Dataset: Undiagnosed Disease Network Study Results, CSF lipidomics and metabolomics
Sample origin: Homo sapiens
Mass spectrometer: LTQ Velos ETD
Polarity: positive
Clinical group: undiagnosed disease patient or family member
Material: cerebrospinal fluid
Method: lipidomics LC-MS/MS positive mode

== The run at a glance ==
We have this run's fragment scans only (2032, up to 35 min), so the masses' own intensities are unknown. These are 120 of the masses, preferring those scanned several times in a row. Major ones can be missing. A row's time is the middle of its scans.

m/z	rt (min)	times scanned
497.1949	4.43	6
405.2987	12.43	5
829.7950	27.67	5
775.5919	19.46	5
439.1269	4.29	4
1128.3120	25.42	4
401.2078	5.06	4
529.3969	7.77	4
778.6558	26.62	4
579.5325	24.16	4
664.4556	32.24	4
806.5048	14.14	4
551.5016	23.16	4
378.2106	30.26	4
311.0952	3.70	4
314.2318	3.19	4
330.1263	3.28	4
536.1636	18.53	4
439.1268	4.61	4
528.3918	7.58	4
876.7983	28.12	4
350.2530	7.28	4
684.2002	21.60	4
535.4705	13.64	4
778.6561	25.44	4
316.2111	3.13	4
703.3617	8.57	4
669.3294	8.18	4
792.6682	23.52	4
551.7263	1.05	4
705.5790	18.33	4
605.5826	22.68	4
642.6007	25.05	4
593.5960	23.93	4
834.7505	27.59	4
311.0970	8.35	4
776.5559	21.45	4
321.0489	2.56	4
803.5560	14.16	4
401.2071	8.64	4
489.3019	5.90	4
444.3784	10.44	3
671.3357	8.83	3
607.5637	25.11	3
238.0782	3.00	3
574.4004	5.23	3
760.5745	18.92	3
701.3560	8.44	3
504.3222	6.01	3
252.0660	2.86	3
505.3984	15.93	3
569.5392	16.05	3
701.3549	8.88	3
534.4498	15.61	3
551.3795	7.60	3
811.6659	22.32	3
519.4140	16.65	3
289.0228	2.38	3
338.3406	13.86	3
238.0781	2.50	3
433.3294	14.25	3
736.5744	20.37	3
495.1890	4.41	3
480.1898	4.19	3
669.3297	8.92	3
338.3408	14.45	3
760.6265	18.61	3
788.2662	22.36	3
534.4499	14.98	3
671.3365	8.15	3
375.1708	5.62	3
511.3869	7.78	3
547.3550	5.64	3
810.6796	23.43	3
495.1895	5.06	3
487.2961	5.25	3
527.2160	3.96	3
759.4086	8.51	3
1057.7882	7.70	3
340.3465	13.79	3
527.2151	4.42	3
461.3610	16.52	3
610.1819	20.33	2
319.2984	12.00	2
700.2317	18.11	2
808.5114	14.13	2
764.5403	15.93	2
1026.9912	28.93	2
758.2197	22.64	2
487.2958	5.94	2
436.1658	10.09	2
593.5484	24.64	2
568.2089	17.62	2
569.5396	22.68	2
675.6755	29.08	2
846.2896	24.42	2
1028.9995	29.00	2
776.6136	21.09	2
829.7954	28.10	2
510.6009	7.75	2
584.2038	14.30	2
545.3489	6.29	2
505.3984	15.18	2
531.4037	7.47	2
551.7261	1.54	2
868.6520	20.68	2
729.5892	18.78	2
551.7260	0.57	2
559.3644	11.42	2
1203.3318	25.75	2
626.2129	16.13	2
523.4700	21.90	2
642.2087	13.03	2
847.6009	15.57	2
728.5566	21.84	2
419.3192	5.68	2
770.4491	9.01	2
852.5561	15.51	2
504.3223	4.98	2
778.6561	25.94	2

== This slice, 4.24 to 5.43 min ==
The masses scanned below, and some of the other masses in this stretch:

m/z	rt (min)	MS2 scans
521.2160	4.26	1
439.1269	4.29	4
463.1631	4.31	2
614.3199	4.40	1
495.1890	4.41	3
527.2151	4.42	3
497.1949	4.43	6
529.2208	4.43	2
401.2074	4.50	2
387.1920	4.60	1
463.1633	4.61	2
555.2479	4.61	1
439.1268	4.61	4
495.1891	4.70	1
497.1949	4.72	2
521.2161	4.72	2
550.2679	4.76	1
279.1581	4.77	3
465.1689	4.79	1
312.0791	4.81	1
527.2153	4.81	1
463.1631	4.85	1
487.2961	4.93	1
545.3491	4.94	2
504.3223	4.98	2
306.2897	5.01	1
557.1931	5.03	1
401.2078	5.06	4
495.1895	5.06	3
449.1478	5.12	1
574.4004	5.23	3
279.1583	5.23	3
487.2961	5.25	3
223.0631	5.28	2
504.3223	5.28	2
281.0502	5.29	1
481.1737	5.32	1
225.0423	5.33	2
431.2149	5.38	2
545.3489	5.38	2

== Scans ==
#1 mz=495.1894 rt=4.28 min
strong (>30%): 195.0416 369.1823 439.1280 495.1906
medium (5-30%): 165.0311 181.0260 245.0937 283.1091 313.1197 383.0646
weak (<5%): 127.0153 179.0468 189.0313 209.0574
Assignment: Formula candidates: C21H37O9P2+, score 0.83. Top candidate: [M+H]+ of C21H36O9P2. Under C21H37O9P2+: assigned product ions: 439.1280 C17H29O9P2+, 383.0646 C13H21O9P2+, 369.1823 C19H30O5P+, 313.1197 C15H22O5P+, 283.1091 C14H20O4P+, 245.0937 C11H18O4P+, 195.0416 C6H12O5P+, 181.0260 C5H10O5P+, 179.0468 C6H12O4P+, 165.0311 C5H10O4P+, 127.0153 C2H8O4P+. Mass differences fit C4H8 to 439.1280.

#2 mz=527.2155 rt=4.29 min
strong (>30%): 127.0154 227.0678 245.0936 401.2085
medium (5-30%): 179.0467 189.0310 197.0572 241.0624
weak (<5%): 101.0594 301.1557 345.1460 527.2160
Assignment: Ion C22H41O10P2+, likely [M+H]+ of C22H40O10P2; structure open. Confidence 0.81.
Chance of each structure for C22H40O10P2 [M+H]+:
- COP(=O)(OC)OCC(CO)(CO)COP(=O)(OC)Oc1ccc(C(C)(C)C)cc1C(C)(C)C (in silico): 0.14
- not listed: 0.86
Fragment ions:
- 101.0594 C5H9O2+
- 127.0154 C2H8O4P+
- 179.0467 C6H12O4P+
- 189.0310 C7H10O4P+
- 197.0572 C6H14O5P+
- 227.0678 C7H16O6P+
- 241.0624 C11H14O4P+
- 245.0936 C11H18O4P+
- 401.2085 C20H34O6P+
- 527.2160 C22H41O10P2+ precursor

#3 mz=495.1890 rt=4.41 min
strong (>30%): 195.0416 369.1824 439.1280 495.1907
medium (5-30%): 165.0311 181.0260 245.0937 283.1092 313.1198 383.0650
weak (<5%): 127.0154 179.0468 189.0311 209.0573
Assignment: Formula candidates: C21H37O9P2+, score 0.85. Top candidate: [M+H]+ of C21H36O9P2. Under C21H37O9P2+: assigned ions: 439.1280 C17H29O9P2+, 383.0650 C13H21O9P2+, 369.1824 C19H30O5P+, 313.1198 C15H22O5P+, 283.1092 C14H20O4P+, 245.0937 C11H18O4P+, 195.0416 C6H12O5P+, 181.0260 C5H10O5P+, 179.0468 C6H12O4P+, 165.0311 C5H10O4P+, 127.0154 C2H8O4P+. Mass differences fit C4H8 to 439.1280.

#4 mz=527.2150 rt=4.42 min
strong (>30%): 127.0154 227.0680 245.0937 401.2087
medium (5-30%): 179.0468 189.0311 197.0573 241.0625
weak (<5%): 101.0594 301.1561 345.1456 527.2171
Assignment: Ion C22H41O10P2+, likely [M+H]+ of C22H40O10P2; structure open. Confidence 0.81.
Chance of each structure for C22H40O10P2 [M+H]+:
- COP(=O)(OC)OCC(CO)(CO)COP(=O)(OC)Oc1ccc(C(C)(C)C)cc1C(C)(C)C (in silico): 0.14
- not listed: 0.86
Fragment ions:
- 127.0154 C2H8O4P+
- 179.0468 C6H12O4P+
- 189.0311 C7H10O4P+
- 197.0573 C6H14O5P+
- 227.0680 C7H16O6P+
- 241.0625 C11H14O4P+
- 245.0937 C11H18O4P+
- 401.2087 C20H34O6P+
- 527.2171 C22H41O10P2+ precursor

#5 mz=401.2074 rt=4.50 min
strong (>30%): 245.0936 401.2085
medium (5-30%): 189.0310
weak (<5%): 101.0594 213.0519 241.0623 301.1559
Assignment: Formula candidates: C20H34O6P+, score 0.58; C25H30NaO3+, score 0.08. Under C20H34O6P+: peaks explained: 301.1559 C15H26O4P+, 245.0936 C11H18O4P+, 241.0623 C11H14O4P+, 189.0310 C7H10O4P+, 101.0594 C5H9O2+.

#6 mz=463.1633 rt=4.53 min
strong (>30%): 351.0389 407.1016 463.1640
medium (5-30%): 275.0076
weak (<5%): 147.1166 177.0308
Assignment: Formula candidates: C20H33O8P2+, score 0.45. Mass differences fit C4H8 to 407.1016.

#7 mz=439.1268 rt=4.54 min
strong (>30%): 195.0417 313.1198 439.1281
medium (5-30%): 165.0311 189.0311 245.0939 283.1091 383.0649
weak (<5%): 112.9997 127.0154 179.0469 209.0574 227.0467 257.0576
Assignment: Formula candidates: C17H29O9P2+, score 0.50; C22H25NaO6P+, score 0.28. Top candidate: [M+H]+ of C17H28O9P2. Under C17H29O9P2+: assigned product ions: 383.0649 C13H21O9P2+, 313.1198 C15H22O5P+, 283.1091 C14H20O4P+, 245.0939 C11H18O4P+, 227.0467 C10H12O4P+, 195.0417 C6H12O5P+, 189.0311 C7H10O4P+, 179.0469 C6H12O4P+, 165.0311 C5H10O4P+, 127.0154 C2H8O4P+.

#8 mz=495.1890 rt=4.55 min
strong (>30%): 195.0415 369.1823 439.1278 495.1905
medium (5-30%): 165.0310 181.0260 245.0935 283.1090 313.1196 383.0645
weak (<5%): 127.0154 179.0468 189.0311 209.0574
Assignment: Formula candidates: C21H37O9P2+, score 0.86. Top candidate: [M+H]+ of C21H36O9P2. Under C21H37O9P2+: assigned ions: 439.1278 C17H29O9P2+, 383.0645 C13H21O9P2+, 369.1823 C19H30O5P+, 313.1196 C15H22O5P+, 283.1090 C14H20O4P+, 245.0935 C11H18O4P+, 195.0415 C6H12O5P+, 181.0260 C5H10O5P+, 179.0468 C6H12O4P+, 165.0310 C5H10O4P+, 127.0154 C2H8O4P+. Mass differences fit C4H8 to 439.1278.

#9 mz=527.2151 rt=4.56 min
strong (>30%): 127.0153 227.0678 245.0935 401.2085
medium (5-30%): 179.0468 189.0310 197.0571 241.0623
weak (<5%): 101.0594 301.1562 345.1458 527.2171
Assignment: Ion C22H41O10P2+, likely [M+H]+ of C22H40O10P2; structure open. Confidence 0.81.
Chance of each structure for C22H40O10P2 [M+H]+:
- COP(=O)(OC)OCC(CO)(CO)COP(=O)(OC)Oc1ccc(C(C)(C)C)cc1C(C)(C)C (in silico): 0.14
- not listed: 0.86
Fragment ions:
- 101.0594 C5H9O2+
- 127.0153 C2H8O4P+
- 179.0468 C6H12O4P+
- 189.0310 C7H10O4P+
- 197.0571 C6H14O5P+
- 227.0678 C7H16O6P+
- 241.0623 C11H14O4P+
- 245.0935 C11H18O4P+
- 401.2085 C20H34O6P+
- 527.2171 C22H41O10P2+ precursor

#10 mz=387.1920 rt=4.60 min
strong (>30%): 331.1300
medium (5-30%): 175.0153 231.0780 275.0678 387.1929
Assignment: Formula candidates: C19H32O6P+, score 0.58; C24H28NaO3+, score 0.09. Under C19H32O6P+: fragment formulas: 331.1300 C15H24O6P+, 275.0678 C11H16O6P+, 231.0780 C10H16O4P+, 175.0153 C6H8O4P+. Mass differences fit C4H8 to 331.1300.

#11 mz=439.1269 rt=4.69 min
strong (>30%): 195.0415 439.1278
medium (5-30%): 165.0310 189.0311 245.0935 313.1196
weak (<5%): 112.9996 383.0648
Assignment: Formula candidates: C17H29O9P2+, score 0.59. Top candidate: [M+H]+ of C17H28O9P2. Under C17H29O9P2+: peaks explained: 383.0648 C13H21O9P2+, 313.1196 C15H22O5P+, 245.0935 C11H18O4P+, 195.0415 C6H12O5P+, 189.0311 C7H10O4P+, 165.0310 C5H10O4P+.

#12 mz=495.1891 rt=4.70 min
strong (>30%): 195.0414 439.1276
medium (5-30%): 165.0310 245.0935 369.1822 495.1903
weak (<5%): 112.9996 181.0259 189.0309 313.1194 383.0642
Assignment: Formula candidates: C21H37O9P2+, score 0.86. Top candidate: [M+H]+ of C21H36O9P2. Under C21H37O9P2+: peaks explained: 439.1276 C17H29O9P2+, 369.1822 C19H30O5P+, 245.0935 C11H18O4P+, 195.0414 C6H12O5P+, 189.0309 C7H10O4P+, 165.0310 C5H10O4P+. Mass differences fit C4H8 to 439.1276.

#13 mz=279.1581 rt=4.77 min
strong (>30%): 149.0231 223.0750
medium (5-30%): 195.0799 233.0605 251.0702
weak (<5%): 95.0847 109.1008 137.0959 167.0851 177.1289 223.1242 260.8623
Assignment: Ion C16H23O4+, likely [M+H]+ of C16H22O4; structure open. Confidence 0.85. Class: Benzene and substituted derivatives.
Chance of each structure for C16H22O4 [M+H]+:
- Dibutyl phthalate, CCCCOC(=O)c1ccccc1C(=O)OCCCC: 0.13
- Diisobutyl phthalate, CC(C)COC(=O)c1ccccc1C(=O)OCC(C)C: 0.05
- MEHP, CCCCC(CC)COC(=O)c1ccccc1C(=O)O: 0.05
- Octyl hydrogen phthalate, CCCCCCCCOC(=O)c1ccccc1C(=O)O: 0.04
- not listed: 0.73
Fragment ions:
- 149.0231 C8H5O3+
- 195.0799 C14H11O+

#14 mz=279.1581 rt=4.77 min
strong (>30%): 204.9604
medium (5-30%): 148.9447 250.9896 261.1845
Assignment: Best ion formula, uncertain: C16H23O4+. Some main peaks are unassigned, so the spectrum may be mixed.

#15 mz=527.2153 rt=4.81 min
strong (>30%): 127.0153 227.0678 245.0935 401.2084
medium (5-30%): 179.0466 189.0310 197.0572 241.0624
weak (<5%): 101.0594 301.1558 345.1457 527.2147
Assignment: Ion C22H41O10P2+, likely [M+H]+ of C22H40O10P2; structure open. Confidence 0.81.
Chance of each structure for C22H40O10P2 [M+H]+:
- COP(=O)(OC)OCC(CO)(CO)COP(=O)(OC)Oc1ccc(C(C)(C)C)cc1C(C)(C)C (in silico): 0.14
- not listed: 0.86
Fragment ions:
- 127.0153 C2H8O4P+
- 179.0466 C6H12O4P+
- 189.0310 C7H10O4P+
- 197.0572 C6H14O5P+
- 227.0678 C7H16O6P+
- 241.0624 C11H14O4P+
- 245.0935 C11H18O4P+
- 401.2084 C20H34O6P+
- 527.2147 C22H41O10P2+ precursor

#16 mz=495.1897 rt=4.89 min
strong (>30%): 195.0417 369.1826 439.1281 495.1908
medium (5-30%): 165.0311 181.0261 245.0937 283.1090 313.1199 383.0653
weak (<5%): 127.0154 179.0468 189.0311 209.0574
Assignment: Formula candidates: C21H37O9P2+, score 0.80. Top candidate: [M+H]+ of C21H36O9P2. Under C21H37O9P2+: assigned product ions: 439.1281 C17H29O9P2+, 383.0653 C13H21O9P2+, 369.1826 C19H30O5P+, 313.1199 C15H22O5P+, 283.1090 C14H20O4P+, 245.0937 C11H18O4P+, 195.0417 C6H12O5P+, 181.0261 C5H10O5P+, 165.0311 C5H10O4P+. Mass differences fit C4H8 to 439.1281.

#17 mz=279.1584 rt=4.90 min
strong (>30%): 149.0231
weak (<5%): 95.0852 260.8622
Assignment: Tentatively Dibutyl phthalate, CCCCOC(=O)c1ccccc1C(=O)OCCCC or a related isomer (C16H22O4, [M+H]+). Confidence 0.52. Class: Benzene and substituted derivatives.
Fragment ions:
- 149.0231 C8H5O3+

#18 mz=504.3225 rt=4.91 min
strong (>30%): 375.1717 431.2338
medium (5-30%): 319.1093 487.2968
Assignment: Best ion formula, uncertain: C29H47NO4P+. Confidence 0.59.
Chance of each structure for C29H43O4P [M+NH4]+:
- CC(C)(C)c1cc2c(c(C(C)(C)C)c1)OP(=O)(O)Oc1c(cc(C(C)(C)C)cc1C(C)(C)C)C2: 0.47
- not listed: 0.53
Fragment ions:
- 319.1093 C17H20O4P+
- 375.1717 C21H28O4P+
- 431.2338 C25H36O4P+
- 487.2968 C29H44O4P+

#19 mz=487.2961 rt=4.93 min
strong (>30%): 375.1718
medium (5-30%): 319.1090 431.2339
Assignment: [M+H]+ of C29H43O4P; best candidate, uncertain: CC(C)(C)c1cc2c(c(C(C)(C)C)c1)OP(=O)(O)Oc1c(cc(C(C)(C)C)cc1C(C)(C)C)C2. Confidence 0.53. Class: Organic phosphoric acids and derivatives.
Chance of each structure for C29H43O4P [M+H]+:
- CC(C)(C)c1cc2c(c(C(C)(C)C)c1)OP(=O)(O)Oc1c(cc(C(C)(C)C)cc1C(C)(C)C)C2: 0.53
- CC(C)(C)c1ccc2c(C(C)(C)C)c1Cc1c(C(C)(C)C)ccc(c1C(C)(C)C)OP(=O)(O)O2: 0.04
- COP1(=O)Oc2c(cc(C(C)(C)C)cc2C(C)(C)C)-c2cc(C(C)(C)C)cc(C(C)(C)C)c2O1: 0.04
- CC(C)(C)c1cc2c(c(C(C)(C)C)c1)Cc1c(cc(C(C)(C)C)cc1C(C)(C)C)OP(=O)(O)O2: 0.04
- not listed: 0.35
Fragment ions:
- 319.1090 C17H20O4P+
- 375.1718 C21H28O4P+
- 431.2339 C25H36O4P+

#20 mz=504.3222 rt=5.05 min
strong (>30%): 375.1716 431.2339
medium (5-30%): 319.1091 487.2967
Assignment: Elutes with scan 19, and together they fit one molecule, C29H43O4P, as [M+H]+ there and [M+NH4]+ here. So this ion is probably C29H47NO4P+.
Chance of each structure for C29H43O4P [M+NH4]+:
- CC(C)(C)c1cc2c(c(C(C)(C)C)c1)OP(=O)(O)Oc1c(cc(C(C)(C)C)cc1C(C)(C)C)C2: 0.47
- not listed: 0.53
Fragment ions:
- 319.1091 C17H20O4P+
- 375.1716 C21H28O4P+
- 431.2339 C25H36O4P+
- 487.2967 C29H44O4P+

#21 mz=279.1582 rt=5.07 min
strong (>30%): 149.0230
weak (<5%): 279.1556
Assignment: Ion C16H23O4+, likely [M+H]+ of C16H22O4; structure open. Confidence 0.70. Class: Benzene and substituted derivatives.
Fragment ions:
- 149.0230 C8H5O3+
- 279.1556 C16H23O4+ precursor

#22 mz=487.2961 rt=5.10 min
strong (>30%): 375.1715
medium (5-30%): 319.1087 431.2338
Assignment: [M+H]+ of C29H43O4P; best candidate, uncertain: CC(C)(C)c1cc2c(c(C(C)(C)C)c1)OP(=O)(O)Oc1c(cc(C(C)(C)C)cc1C(C)(C)C)C2. Confidence 0.54. Class: Organic phosphoric acids and derivatives.
Chance of each structure for C29H43O4P [M+H]+:
- CC(C)(C)c1cc2c(c(C(C)(C)C)c1)OP(=O)(O)Oc1c(cc(C(C)(C)C)cc1C(C)(C)C)C2: 0.54
- CC(C)(C)c1ccc2c(C(C)(C)C)c1Cc1c(C(C)(C)C)ccc(c1C(C)(C)C)OP(=O)(O)O2: 0.04
- COP1(=O)Oc2c(cc(C(C)(C)C)cc2C(C)(C)C)-c2cc(C(C)(C)C)cc(C(C)(C)C)c2O1: 0.04
- CC(C)(C)c1cc2c(c(C(C)(C)C)c1)Cc1c(cc(C(C)(C)C)cc1C(C)(C)C)OP(=O)(O)O2: 0.04
- not listed: 0.34
Fragment ions:
- 319.1087 C17H20O4P+
- 375.1715 C21H28O4P+
- 431.2338 C25H36O4P+

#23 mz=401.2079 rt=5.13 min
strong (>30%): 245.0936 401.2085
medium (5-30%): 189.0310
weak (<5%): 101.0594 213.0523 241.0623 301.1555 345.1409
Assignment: Formula candidates: C20H34O6P+, score 0.34. Low-mass fragments fit 101.0594 C5H9O2+.

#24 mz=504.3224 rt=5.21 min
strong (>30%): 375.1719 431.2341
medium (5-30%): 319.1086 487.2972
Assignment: Comes out with scan 22, and the two masses fit one molecule, C29H43O4P, as [M+H]+ there and [M+NH4]+ here. So this ion is probably C29H47NO4P+.
Chance of each structure for C29H43O4P [M+NH4]+:
- CC(C)(C)c1cc2c(c(C(C)(C)C)c1)OP(=O)(O)Oc1c(cc(C(C)(C)C)cc1C(C)(C)C)C2: 0.47
- not listed: 0.53
Fragment ions:
- 319.1086 C17H20O4P+
- 375.1719 C21H28O4P+
- 431.2341 C25H36O4P+
- 487.2972 C29H44O4P+

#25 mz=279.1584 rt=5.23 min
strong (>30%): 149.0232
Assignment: Tentatively Dibutyl phthalate, CCCCOC(=O)c1ccccc1C(=O)OCCCC or a related isomer (C16H22O4, [M+H]+). Confidence 0.52. Class: Benzene and substituted derivatives.
Fragment ions:
- 149.0232 C8H5O3+

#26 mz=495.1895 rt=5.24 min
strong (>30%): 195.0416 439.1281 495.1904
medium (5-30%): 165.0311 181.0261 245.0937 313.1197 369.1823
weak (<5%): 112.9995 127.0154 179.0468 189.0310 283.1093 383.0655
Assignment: Formula candidates: C21H37O9P2+, score 0.86. Top candidate: [M+H]+ of C21H36O9P2. Under C21H37O9P2+: fragment formulas: 439.1281 C17H29O9P2+, 383.0655 C13H21O9P2+, 369.1823 C19H30O5P+, 313.1197 C15H22O5P+, 283.1093 C14H20O4P+, 245.0937 C11H18O4P+, 195.0416 C6H12O5P+, 189.0310 C7H10O4P+, 181.0261 C5H10O5P+, 165.0311 C5H10O4P+. Mass differences fit C4H8 to 439.1281.

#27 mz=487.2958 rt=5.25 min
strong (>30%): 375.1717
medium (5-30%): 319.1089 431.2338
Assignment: [M+H]+ of C29H43O4P; best candidate, uncertain: CC(C)(C)c1cc2c(c(C(C)(C)C)c1)OP(=O)(O)Oc1c(cc(C(C)(C)C)cc1C(C)(C)C)C2. Confidence 0.54. Class: Organic phosphoric acids and derivatives.
Chance of each structure for C29H43O4P [M+H]+:
- CC(C)(C)c1cc2c(c(C(C)(C)C)c1)OP(=O)(O)Oc1c(cc(C(C)(C)C)cc1C(C)(C)C)C2: 0.54
- CC(C)(C)c1ccc2c(C(C)(C)C)c1Cc1c(C(C)(C)C)ccc(c1C(C)(C)C)OP(=O)(O)O2: 0.04
- COP1(=O)Oc2c(cc(C(C)(C)C)cc2C(C)(C)C)-c2cc(C(C)(C)C)cc(C(C)(C)C)c2O1: 0.04
- CC(C)(C)c1cc2c(c(C(C)(C)C)c1)Cc1c(cc(C(C)(C)C)cc1C(C)(C)C)OP(=O)(O)O2: 0.04
- not listed: 0.34
Fragment ions:
- 319.1089 C17H20O4P+
- 375.1717 C21H28O4P+
- 431.2338 C25H36O4P+

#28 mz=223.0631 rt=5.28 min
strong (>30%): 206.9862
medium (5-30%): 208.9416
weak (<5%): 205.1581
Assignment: Likely siloxane background ion. A better scan would help confirm this. Confidence 0.93.

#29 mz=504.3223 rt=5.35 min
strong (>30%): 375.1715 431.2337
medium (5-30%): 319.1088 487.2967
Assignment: This mass peaks at the same time as that of scan 22, and the two masses fit one molecule, C29H43O4P, as [M+H]+ there and [M+NH4]+ here. So this ion is probably C29H47NO4P+.
Chance of each structure for C29H43O4P [M+NH4]+:
- CC(C)(C)c1cc2c(c(C(C)(C)C)c1)OP(=O)(O)Oc1c(cc(C(C)(C)C)cc1C(C)(C)C)C2: 0.47
- not listed: 0.53
Fragment ions:
- 319.1088 C17H20O4P+
- 375.1715 C21H28O4P+
- 431.2337 C25H36O4P+
- 487.2967 C29H44O4P+

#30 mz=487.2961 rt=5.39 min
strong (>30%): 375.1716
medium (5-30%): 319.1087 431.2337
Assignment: [M+H]+ of C29H43O4P; best candidate, uncertain: CC(C)(C)c1cc2c(c(C(C)(C)C)c1)OP(=O)(O)Oc1c(cc(C(C)(C)C)cc1C(C)(C)C)C2. Confidence 0.54. Class: Organic phosphoric acids and derivatives.
Chance of each structure for C29H43O4P [M+H]+:
- CC(C)(C)c1cc2c(c(C(C)(C)C)c1)OP(=O)(O)Oc1c(cc(C(C)(C)C)cc1C(C)(C)C)C2: 0.54
- CC(C)(C)c1ccc2c(C(C)(C)C)c1Cc1c(C(C)(C)C)ccc(c1C(C)(C)C)OP(=O)(O)O2: 0.04
- COP1(=O)Oc2c(cc(C(C)(C)C)cc2C(C)(C)C)-c2cc(C(C)(C)C)cc(C(C)(C)C)c2O1: 0.04
- CC(C)(C)c1cc2c(c(C(C)(C)C)c1)Cc1c(cc(C(C)(C)C)cc1C(C)(C)C)OP(=O)(O)O2: 0.04
- not listed: 0.34
Fragment ions:
- 319.1087 C17H20O4P+
- 375.1716 C21H28O4P+
- 431.2337 C25H36O4P+

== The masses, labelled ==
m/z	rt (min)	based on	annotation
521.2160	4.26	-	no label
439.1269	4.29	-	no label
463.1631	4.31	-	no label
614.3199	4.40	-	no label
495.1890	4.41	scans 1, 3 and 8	no label
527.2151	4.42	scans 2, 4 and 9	probably C22H40O10P2 [M+H]+
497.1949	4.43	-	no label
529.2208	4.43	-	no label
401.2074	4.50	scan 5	no label
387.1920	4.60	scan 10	no label
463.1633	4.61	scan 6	no label
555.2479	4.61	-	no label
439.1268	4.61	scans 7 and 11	no label
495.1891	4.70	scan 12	no label
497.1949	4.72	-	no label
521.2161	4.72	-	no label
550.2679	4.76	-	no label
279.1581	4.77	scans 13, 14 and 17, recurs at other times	tentatively Dibutyl phthalate or an isomer, C16H22O4 [M+H]+, usually a lab contaminant (perhaps background, or a peak's tail)
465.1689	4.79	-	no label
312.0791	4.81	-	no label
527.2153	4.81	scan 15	probably C22H40O10P2 [M+H]+
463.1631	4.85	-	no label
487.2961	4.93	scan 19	tentatively CC(C)(C)c1cc2c(c(C(C)(C)C)c1)OP(=O)(O)Oc1c(cc(C(C)(C)C)cc1C(C)(C)C)C2, C29H43O4P [M+H]+, usually a lab contaminant
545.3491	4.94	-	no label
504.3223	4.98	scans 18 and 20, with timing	probably [M+NH4]+ of the molecule that gives 487.2961 (C29H43O4P), usually a lab contaminant
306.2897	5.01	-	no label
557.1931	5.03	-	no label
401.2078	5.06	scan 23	no label
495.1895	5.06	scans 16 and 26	no label
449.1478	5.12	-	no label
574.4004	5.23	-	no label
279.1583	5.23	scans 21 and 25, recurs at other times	tentatively Dibutyl phthalate or an isomer, C16H22O4 [M+H]+, usually a lab contaminant (perhaps background, or a peak's tail)
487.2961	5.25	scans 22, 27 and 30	tentatively CC(C)(C)c1cc2c(c(C(C)(C)C)c1)OP(=O)(O)Oc1c(cc(C(C)(C)C)cc1C(C)(C)C)C2, C29H43O4P [M+H]+, usually a lab contaminant
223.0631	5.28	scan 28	probably a siloxane background ion
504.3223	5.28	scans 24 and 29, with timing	probably [M+NH4]+ of the molecule that gives 487.2961 (C29H43O4P), usually a lab contaminant
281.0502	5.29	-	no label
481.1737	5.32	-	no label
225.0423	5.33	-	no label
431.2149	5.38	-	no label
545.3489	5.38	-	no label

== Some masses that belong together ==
- At 4.93 min, 2 masses probably come from one molecule, tentatively CC(C)(C)c1cc2c(c(C(C)(C)C)c1)OP(=O)(O)Oc1c(cc(C(C)(C)C)cc1C(C)(C)C)C2 (C29H43O4P), usually a lab contaminant: 487.2961 [M+H]+ and 504.3223 [M+NH4]+.
- At 5.25 min, 2 masses probably come from one molecule, tentatively CC(C)(C)c1cc2c(c(C(C)(C)C)c1)OP(=O)(O)Oc1c(cc(C(C)(C)C)cc1C(C)(C)C)C2 (C29H43O4P), usually a lab contaminant: 487.2961 [M+H]+ and 504.3223 [M+NH4]+.